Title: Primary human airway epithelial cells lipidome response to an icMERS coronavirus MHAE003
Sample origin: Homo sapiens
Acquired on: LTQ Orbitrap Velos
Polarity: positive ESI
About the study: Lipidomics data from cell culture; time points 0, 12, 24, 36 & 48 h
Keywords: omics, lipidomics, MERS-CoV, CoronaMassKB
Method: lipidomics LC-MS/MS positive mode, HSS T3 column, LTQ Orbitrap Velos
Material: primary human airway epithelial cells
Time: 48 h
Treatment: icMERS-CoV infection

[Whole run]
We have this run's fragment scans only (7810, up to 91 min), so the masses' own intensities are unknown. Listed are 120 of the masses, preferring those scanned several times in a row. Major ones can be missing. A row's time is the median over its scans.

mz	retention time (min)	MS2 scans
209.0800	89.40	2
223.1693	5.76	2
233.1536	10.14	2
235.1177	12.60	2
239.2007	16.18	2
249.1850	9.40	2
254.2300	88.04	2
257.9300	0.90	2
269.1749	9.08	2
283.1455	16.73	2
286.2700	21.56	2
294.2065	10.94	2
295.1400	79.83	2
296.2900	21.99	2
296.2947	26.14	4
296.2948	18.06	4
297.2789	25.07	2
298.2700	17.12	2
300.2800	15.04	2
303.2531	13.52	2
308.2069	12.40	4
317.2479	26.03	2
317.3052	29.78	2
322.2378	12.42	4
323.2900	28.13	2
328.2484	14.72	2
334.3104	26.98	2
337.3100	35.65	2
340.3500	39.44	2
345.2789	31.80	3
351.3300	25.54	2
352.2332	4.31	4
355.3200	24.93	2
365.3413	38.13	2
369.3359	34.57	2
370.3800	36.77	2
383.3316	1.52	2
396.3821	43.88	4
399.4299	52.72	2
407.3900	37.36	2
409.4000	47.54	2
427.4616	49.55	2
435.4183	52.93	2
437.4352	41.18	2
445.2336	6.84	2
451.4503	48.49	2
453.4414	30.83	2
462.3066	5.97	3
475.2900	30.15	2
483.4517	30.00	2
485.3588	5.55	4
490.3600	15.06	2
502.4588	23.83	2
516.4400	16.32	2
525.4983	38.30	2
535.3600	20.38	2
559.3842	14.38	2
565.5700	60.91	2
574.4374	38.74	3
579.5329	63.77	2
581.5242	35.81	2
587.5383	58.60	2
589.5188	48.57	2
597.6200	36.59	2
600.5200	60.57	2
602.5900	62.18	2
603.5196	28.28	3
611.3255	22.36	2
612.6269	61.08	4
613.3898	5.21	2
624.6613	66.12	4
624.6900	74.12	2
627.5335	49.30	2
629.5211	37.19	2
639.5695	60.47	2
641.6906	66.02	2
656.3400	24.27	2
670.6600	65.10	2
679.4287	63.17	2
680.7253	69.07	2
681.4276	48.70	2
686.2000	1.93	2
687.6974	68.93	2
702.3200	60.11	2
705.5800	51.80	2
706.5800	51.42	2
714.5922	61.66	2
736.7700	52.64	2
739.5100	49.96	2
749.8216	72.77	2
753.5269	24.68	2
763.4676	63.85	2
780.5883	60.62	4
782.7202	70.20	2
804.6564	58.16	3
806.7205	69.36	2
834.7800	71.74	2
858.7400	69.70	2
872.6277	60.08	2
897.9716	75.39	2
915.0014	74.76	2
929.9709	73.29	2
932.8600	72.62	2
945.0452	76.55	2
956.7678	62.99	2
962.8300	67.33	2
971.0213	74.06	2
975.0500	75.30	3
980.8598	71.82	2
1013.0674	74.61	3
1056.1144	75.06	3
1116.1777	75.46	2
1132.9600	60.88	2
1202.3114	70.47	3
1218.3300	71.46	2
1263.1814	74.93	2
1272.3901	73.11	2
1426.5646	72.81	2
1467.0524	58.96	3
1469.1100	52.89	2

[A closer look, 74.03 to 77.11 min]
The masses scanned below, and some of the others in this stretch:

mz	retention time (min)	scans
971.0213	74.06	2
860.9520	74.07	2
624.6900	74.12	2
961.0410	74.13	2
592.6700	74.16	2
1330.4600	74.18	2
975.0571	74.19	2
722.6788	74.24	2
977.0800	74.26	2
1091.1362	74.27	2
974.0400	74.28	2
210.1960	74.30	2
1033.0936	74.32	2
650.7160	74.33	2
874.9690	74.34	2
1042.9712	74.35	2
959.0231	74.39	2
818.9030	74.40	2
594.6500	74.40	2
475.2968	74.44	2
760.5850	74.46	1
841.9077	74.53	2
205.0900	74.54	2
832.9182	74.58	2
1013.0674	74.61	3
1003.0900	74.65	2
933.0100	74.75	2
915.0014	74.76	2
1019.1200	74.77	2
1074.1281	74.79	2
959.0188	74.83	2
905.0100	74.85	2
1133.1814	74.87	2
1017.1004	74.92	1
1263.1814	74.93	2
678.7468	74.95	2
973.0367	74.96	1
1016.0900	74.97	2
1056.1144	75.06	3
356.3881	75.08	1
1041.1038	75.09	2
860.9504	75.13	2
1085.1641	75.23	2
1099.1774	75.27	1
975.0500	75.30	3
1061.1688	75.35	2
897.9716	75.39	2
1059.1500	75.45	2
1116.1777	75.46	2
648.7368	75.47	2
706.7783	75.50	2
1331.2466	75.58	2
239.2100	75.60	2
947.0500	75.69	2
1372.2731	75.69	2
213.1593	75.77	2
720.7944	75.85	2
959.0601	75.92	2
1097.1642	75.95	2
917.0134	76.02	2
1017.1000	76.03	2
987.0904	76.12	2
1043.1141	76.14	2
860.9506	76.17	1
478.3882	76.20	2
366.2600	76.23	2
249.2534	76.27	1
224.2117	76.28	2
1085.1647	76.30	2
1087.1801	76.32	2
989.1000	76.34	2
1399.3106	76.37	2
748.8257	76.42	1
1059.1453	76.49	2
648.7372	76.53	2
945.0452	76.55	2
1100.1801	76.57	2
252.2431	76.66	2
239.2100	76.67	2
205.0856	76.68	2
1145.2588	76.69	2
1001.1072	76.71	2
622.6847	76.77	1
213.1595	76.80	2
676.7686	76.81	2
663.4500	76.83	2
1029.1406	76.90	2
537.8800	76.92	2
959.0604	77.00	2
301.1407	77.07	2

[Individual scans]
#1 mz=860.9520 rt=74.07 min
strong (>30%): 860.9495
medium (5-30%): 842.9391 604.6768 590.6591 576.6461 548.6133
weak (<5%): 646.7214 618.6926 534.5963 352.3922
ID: Precursor loses H2O to 842.9391.

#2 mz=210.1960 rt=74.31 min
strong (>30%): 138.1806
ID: The ion is C12H24N3+. A better scan would help confirm this. Much of the strong signal is not assigned to this ion.

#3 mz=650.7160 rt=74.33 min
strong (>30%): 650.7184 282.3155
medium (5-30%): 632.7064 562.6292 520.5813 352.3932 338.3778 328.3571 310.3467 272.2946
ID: C44H92NO+; most likely C44H91NO as [M+H]+. No structure assigned. Confidence 0.83.
Fragment ions: 272.2946 C17H38NO+ | 282.3155 C19H40N+ | 310.3467 C21H44N+ | 328.3571 C21H46NO+ | 338.3778 C23H48N+ | 352.3932 C24H50N+ | 520.5813 C36H74N+ | 562.6292 C39H80N+ (C5H12O lost) | 632.7064 C44H90N+ (H2O lost) | 650.7184 precursor

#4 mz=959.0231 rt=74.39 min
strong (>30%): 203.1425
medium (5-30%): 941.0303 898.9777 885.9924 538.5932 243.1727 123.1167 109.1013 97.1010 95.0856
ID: Low-mass fragments fit 123.1167 C9H15+, 109.1013 C8H13+, 97.1010 C7H13+, 95.0856 C7H11+.

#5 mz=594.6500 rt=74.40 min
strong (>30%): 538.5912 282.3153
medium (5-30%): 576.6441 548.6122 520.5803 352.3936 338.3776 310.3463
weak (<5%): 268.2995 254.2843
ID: Ion formula probably C40H84NO+. Confidence 0.85. Class: Organonitrogen compounds.
Fragment ions: 254.2843 C17H36N+ | 268.2995 C18H38N+ | 282.3153 C19H40N+ | 310.3463 C21H44N+ | 338.3776 C23H48N+ | 352.3936 C24H50N+ | 520.5803 C36H74N+ (C4H10O lost) | 538.5912 C36H76NO+ (C4H8 lost) | 548.6122 C38H78N+ (C2H6O lost) | 576.6441 C40H82N+ (H2O lost)
Chance of each structure for C40H83NO [M+H]+: CCCCCCCCCCCCCCCCCC[N+]([O-])(CCCCCCCCCCCCCCCCCC)C(C)(C)C (in silico) 5% | N-butyl-N-octadecyloctadecan-1-amine oxide, CCCCCCCCCCCCCCCCCC[N+]([O-])(CCCC)CCCCCCCCCCCCCCCCCC 5% | none of these 90%

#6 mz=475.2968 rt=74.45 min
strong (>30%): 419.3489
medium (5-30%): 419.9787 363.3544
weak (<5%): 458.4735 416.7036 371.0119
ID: The ion is C28H44O4P+. A better scan would help confirm this. Much of the strong signal is not assigned to this ion.

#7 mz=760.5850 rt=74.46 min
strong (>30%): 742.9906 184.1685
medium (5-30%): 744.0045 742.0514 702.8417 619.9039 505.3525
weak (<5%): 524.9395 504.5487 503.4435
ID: Ion formula probably C42H83NO8P+. Confidence 0.81. Class: Glycerophospholipids.
Fragment ions: 184.1685 C11H22NO+ | 503.4435 C33H59O3+ | 504.5487 C35H70N+

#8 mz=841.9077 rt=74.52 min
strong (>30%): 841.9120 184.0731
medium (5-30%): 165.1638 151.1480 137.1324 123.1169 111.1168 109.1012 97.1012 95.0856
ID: Low-mass fragments fit 165.1638 C12H21+, 151.1480 C11H19+, 137.1324 C10H17+, 123.1169 C9H15+, 111.1168 C8H15+, 109.1012 C8H13+, 97.1012 C7H13+, 95.0856 C7H11+.

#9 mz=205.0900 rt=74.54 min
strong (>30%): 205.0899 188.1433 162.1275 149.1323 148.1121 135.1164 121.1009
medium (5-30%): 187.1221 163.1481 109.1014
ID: Low-mass fragments fit 109.1014 C8H13+.

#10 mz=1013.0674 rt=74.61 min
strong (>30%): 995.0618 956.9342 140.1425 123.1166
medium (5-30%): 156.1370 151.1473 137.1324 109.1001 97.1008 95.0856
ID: Precursor loses H2O to 995.0618. Low-mass fragments fit 140.1425 C9H18N+, 137.1324 C10H17+, 123.1166 C9H15+, 97.1008 C7H13+, 95.0856 C7H11+.

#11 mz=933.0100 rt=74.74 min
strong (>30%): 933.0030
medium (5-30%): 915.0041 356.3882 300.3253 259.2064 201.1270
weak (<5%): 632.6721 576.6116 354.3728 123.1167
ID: Precursor loses H2O to 915.0041. Low-mass fragments fit 123.1167 C9H15+.

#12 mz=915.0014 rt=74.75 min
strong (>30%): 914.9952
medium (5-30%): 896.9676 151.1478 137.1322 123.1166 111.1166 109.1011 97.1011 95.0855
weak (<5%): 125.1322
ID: Low-mass fragments fit 151.1478 C11H19+, 137.1322 C10H17+, 125.1322 C9H17+, 123.1166 C9H15+, 111.1166 C8H15+, 109.1011 C8H13+, 97.1011 C7H13+, 95.0855 C7H11+.

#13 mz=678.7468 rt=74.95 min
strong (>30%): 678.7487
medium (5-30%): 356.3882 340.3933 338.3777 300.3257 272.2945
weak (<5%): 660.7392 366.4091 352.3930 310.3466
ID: Ranked ion formulas (unconfirmed): C46H96NO+ 0.87. Assuming C46H96NO+: assigned ions: 660.7392 C46H94N+, 366.4091 C25H52N+, 356.3882 C23H50NO+, 352.3930 C24H50N+, 340.3933 C23H50N+, 338.3777 C23H48N+, 310.3466 C21H44N+, 300.3257 C19H42NO+, 272.2945 C17H38NO+. Precursor loses H2O to 660.7392.

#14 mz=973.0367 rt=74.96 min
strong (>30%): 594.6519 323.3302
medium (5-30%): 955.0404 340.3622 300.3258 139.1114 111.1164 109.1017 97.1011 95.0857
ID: Low-mass fragments fit 111.1164 C8H15+, 109.1017 C8H13+, 97.1011 C7H13+, 95.0857 C7H11+.

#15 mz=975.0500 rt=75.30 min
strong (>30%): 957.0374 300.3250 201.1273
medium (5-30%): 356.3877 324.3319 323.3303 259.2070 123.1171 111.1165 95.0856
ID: Precursor loses H2O to 957.0374. Low-mass fragments fit 123.1171 C9H15+, 111.1165 C8H15+, 95.0856 C7H11+.

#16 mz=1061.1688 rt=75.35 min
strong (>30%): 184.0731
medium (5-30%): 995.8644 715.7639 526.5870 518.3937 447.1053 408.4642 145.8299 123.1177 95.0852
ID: Low-mass fragments fit 123.1177 C9H15+, 95.0852 C7H11+.

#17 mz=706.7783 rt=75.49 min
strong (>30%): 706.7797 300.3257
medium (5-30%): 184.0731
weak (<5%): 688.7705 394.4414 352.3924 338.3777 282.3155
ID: Ranked ion formulas (unconfirmed): C48H100NO+ 0.82. Assuming C48H100NO+: peaks explained: 338.3777 C23H48N+, 300.3257 C19H42NO+.

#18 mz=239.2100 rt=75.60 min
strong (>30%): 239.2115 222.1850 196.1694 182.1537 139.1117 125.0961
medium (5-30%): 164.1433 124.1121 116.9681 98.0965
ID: C14H27N2O+; most likely C14H26N2O as [M+H]+. No structure assigned. Confidence 0.71.
Fragment ions: 98.0965 C6H12N+ | 124.1121 C8H14N+ | 125.0961 C8H13O+ | 139.1117 C9H15O+ | 164.1433 C11H18N+ (C3H9NO lost) | 182.1537 C11H20NO+ (C3H7N lost) | 196.1694 C12H22NO+ (C2H5N lost) | 222.1850 C14H24NO+ (NH3 lost) | 239.2115 precursor

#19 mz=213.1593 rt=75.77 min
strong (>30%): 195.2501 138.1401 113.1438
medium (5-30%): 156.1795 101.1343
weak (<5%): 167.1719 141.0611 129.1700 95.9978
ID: [M+H]+ of C11H20N2O2; best candidate, uncertain: Brivaracetam, CCCC1CC(=O)N(C(CC)C(N)=O)C1. Confidence 0.53.
Chance of each structure for C11H20N2O2 [M+H]+: Brivaracetam, CCCC1CC(=O)N(C(CC)C(N)=O)C1 53% | none of these 47%

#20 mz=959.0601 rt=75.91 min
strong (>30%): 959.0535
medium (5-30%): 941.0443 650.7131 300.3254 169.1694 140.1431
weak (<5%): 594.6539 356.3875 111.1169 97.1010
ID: Low-mass fragments fit 169.1694 C10H21N2+, 140.1431 C9H18N+, 111.1169 C8H15+, 97.1010 C7H13+.

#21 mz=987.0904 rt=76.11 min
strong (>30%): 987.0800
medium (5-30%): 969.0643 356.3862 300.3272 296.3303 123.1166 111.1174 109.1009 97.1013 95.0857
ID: Low-mass fragments fit 123.1166 C9H15+, 111.1174 C8H15+, 109.1009 C8H13+, 97.1013 C7H13+, 95.0857 C7H11+.

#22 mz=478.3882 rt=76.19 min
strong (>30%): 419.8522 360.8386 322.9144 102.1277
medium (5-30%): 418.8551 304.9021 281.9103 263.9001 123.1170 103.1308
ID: Low-mass fragments fit 123.1170 C9H15+, 102.1277 C6H16N+.

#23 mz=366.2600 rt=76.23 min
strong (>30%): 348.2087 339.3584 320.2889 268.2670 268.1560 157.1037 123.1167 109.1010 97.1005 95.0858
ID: Ion formula probably C21H36NO4+. A better scan would help confirm this. Confidence 0.76.
Fragment ions: 95.0858 C7H11+ | 97.1005 C7H13+ | 109.1010 C8H13+ | 123.1167 C9H15+ | 268.1560 C14H22NO4+ (C7H14 lost)
Chance of each structure for C21H32O4 [M+NH4]+: COC(=O)C1(C)CCCC2(C)C1CCC1=CC3(C(C)C)CCC12OO3 24% | COC(=O)C1(C)CCCC2(C)C3CCC4CC3(CCC12)CC4C(=O)O 4% | none of these 72%

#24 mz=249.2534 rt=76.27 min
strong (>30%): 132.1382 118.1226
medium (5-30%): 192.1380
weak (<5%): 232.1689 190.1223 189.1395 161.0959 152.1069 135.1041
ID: Low-mass fragments fit 132.1382 C7H18NO+, 118.1226 C6H16NO+.

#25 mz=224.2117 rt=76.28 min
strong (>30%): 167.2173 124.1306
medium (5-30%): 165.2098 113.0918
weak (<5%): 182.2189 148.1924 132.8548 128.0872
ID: The ion is C13H26N3+. A better scan would help confirm this. Much of the strong signal is not assigned to this ion.

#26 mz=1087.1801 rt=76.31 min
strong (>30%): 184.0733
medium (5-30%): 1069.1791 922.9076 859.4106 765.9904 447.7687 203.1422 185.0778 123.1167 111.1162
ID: Low-mass fragments fit 123.1167 C9H15+, 111.1162 C8H15+.

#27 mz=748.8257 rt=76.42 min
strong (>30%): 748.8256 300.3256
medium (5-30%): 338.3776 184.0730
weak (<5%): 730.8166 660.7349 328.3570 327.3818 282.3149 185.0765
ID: Ranked ion formulas (unconfirmed): C51H106NO+ 0.88. Assuming C51H106NO+: assigned product ions: 338.3776 C23H48N+, 300.3256 C19H42NO+.

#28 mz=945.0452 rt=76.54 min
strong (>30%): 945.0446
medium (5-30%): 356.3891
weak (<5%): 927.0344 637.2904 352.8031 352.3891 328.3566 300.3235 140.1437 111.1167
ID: Precursor loses H2O to 927.0344. Low-mass fragments fit 140.1437 C9H18N+, 111.1167 C8H15+.

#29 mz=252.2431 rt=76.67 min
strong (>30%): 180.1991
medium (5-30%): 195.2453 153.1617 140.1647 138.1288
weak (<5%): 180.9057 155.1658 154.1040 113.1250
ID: The ion is C15H30N3+. A better scan would help confirm this. Much of the strong signal is not assigned to this ion.

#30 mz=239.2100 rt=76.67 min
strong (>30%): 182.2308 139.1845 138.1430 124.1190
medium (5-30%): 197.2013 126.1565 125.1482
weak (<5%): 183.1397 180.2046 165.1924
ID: The ion is C14H27N2O+. A better scan would help confirm this. Much of the strong signal is not assigned to this ion.

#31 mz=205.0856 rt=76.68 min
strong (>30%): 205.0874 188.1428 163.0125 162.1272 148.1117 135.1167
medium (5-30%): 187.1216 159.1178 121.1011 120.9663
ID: No confident match or formula.

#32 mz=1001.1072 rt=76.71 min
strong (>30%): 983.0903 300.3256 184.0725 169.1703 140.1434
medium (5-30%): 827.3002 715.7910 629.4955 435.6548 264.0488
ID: Low-mass fragments fit 169.1703 C10H21N2+, 140.1434 C9H18N+.

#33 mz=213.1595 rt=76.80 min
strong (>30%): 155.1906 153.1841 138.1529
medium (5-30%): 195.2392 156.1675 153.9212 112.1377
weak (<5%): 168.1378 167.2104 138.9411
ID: Ion formula probably C11H21N2O2+. Much of the strong signal is not assigned to this ion.

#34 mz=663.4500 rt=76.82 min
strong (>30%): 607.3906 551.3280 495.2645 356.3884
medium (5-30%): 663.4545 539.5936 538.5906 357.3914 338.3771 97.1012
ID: [M+H]+ of C42H63O4P; best candidate, uncertain: Tris(2,4-di-tert-butylphenyl)phosphate, CC(C)(C)c1ccc(OP(=O)(Oc2ccc(C(C)(C)C)cc2C(C)(C)C)Oc2ccc(C(C)(C)C)cc2C(C)(C)C)c(C(C)(C)C)c1. Confidence 0.64.
Fragment ions: 97.1012 C7H13+ | 495.2645 C30H40O4P+ | 551.3280 C34H48O4P+ | 607.3906 C38H56O4P+ (C4H8 lost) | 663.4545 precursor
Chance of each structure for C42H63O4P [M+H]+: Tris(2,4-di-tert-butylphenyl)phosphate, CC(C)(C)c1ccc(OP(=O)(Oc2ccc(C(C)(C)C)cc2C(C)(C)C)Oc2ccc(C(C)(C)C)cc2C(C)(C)C)c(C(C)(C)C)c1 64% | none of these 36%

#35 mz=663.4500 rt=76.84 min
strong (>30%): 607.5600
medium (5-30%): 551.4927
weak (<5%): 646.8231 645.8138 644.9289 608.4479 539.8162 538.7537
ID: The ion is C42H64O4P+. A better scan would help confirm this. Much of the strong signal is not assigned to this ion.

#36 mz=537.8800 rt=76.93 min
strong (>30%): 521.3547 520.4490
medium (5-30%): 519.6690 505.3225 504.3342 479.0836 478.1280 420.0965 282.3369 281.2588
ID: Likely inorganic or metal-containing ion. A better scan would help confirm this. Confidence 0.78.

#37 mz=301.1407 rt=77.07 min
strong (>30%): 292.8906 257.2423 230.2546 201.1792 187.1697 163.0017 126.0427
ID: C16H22NaO4+; most likely C16H22O4 as [M+Na]+. No structure assigned.

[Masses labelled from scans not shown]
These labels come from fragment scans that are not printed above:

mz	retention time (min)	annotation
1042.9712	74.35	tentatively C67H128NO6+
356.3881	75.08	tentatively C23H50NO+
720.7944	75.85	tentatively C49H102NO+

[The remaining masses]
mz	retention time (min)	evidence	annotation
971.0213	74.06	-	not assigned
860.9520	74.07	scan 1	not assigned
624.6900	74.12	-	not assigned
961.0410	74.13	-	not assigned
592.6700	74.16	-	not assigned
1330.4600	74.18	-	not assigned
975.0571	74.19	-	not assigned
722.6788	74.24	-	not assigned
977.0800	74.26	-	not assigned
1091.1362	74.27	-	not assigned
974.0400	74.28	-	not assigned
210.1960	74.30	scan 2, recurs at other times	probably C12H24N3+ (the spectrum may be mixed) (perhaps background, or a peak's tail)
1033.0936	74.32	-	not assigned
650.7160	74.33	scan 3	probably C44H91NO [M+H]+
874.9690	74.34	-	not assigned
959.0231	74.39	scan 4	not assigned
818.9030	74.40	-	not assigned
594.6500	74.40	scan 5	tentatively C40H84NO+
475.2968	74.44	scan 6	probably C28H44O4P+ (the spectrum may be mixed)
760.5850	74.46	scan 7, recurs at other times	tentatively C42H83NO8P+ (perhaps background, or a peak's tail)
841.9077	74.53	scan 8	not assigned
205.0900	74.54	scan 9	not assigned
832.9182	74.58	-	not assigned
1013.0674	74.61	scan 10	not assigned
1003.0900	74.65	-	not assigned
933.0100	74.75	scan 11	not assigned
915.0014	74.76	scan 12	not assigned
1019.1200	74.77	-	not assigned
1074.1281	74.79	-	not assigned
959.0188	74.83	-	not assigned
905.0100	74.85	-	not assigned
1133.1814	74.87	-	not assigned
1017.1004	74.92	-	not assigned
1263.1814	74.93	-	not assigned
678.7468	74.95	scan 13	not assigned
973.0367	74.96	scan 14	not assigned
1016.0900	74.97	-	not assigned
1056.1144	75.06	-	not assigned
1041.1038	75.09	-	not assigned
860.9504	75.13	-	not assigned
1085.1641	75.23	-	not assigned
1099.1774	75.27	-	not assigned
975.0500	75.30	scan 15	not assigned
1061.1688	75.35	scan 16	not assigned
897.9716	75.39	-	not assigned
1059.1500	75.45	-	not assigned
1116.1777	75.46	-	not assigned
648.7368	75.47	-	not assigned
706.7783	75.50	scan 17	not assigned
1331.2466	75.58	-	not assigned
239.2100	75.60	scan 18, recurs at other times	probably C14H26N2O [M+H]+ (perhaps background, or a peak's tail)
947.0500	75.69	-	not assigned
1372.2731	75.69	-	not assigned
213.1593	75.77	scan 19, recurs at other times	tentatively Brivaracetam, C11H20N2O2 [M+H]+ (perhaps background, or a peak's tail)
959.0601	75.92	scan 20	not assigned
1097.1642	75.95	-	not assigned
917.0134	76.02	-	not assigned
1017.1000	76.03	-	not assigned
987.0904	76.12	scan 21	not assigned
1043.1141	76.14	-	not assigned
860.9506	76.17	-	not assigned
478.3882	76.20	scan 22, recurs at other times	not assigned (perhaps background, or a peak's tail)
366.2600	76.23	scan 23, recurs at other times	tentatively C21H36NO4+ (perhaps background, or a peak's tail)
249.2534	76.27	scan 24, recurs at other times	not assigned (perhaps background, or a peak's tail)
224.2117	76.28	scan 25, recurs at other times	probably C13H26N3+ (the spectrum may be mixed) (perhaps background, or a peak's tail)
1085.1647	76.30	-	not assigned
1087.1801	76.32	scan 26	not assigned
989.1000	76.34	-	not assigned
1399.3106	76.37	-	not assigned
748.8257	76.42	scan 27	not assigned
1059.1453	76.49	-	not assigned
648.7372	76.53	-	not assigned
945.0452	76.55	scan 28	not assigned
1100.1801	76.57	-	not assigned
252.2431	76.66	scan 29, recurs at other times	probably C15H30N3+ (the spectrum may be mixed) (perhaps background, or a peak's tail)
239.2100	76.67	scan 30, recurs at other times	probably C14H27N2O+ (the spectrum may be mixed) (perhaps background, or a peak's tail)
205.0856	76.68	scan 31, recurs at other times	not assigned (perhaps background, or a peak's tail)
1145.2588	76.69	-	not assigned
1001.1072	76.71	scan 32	not assigned
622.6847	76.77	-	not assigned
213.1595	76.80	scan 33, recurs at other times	tentatively C11H21N2O2+ (the spectrum may be mixed) (perhaps background, or a peak's tail)
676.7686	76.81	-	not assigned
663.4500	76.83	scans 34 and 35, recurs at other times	tentatively Tris(2,4-di-tert-butylphenyl)phosphate, C42H63O4P [M+H]+, usually a lab contaminant (perhaps background, or a peak's tail)
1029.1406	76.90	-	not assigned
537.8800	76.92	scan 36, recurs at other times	probably an inorganic or metal-containing ion (perhaps background, or a peak's tail)
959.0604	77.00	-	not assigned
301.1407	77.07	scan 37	probably C16H22O4 [M+Na]+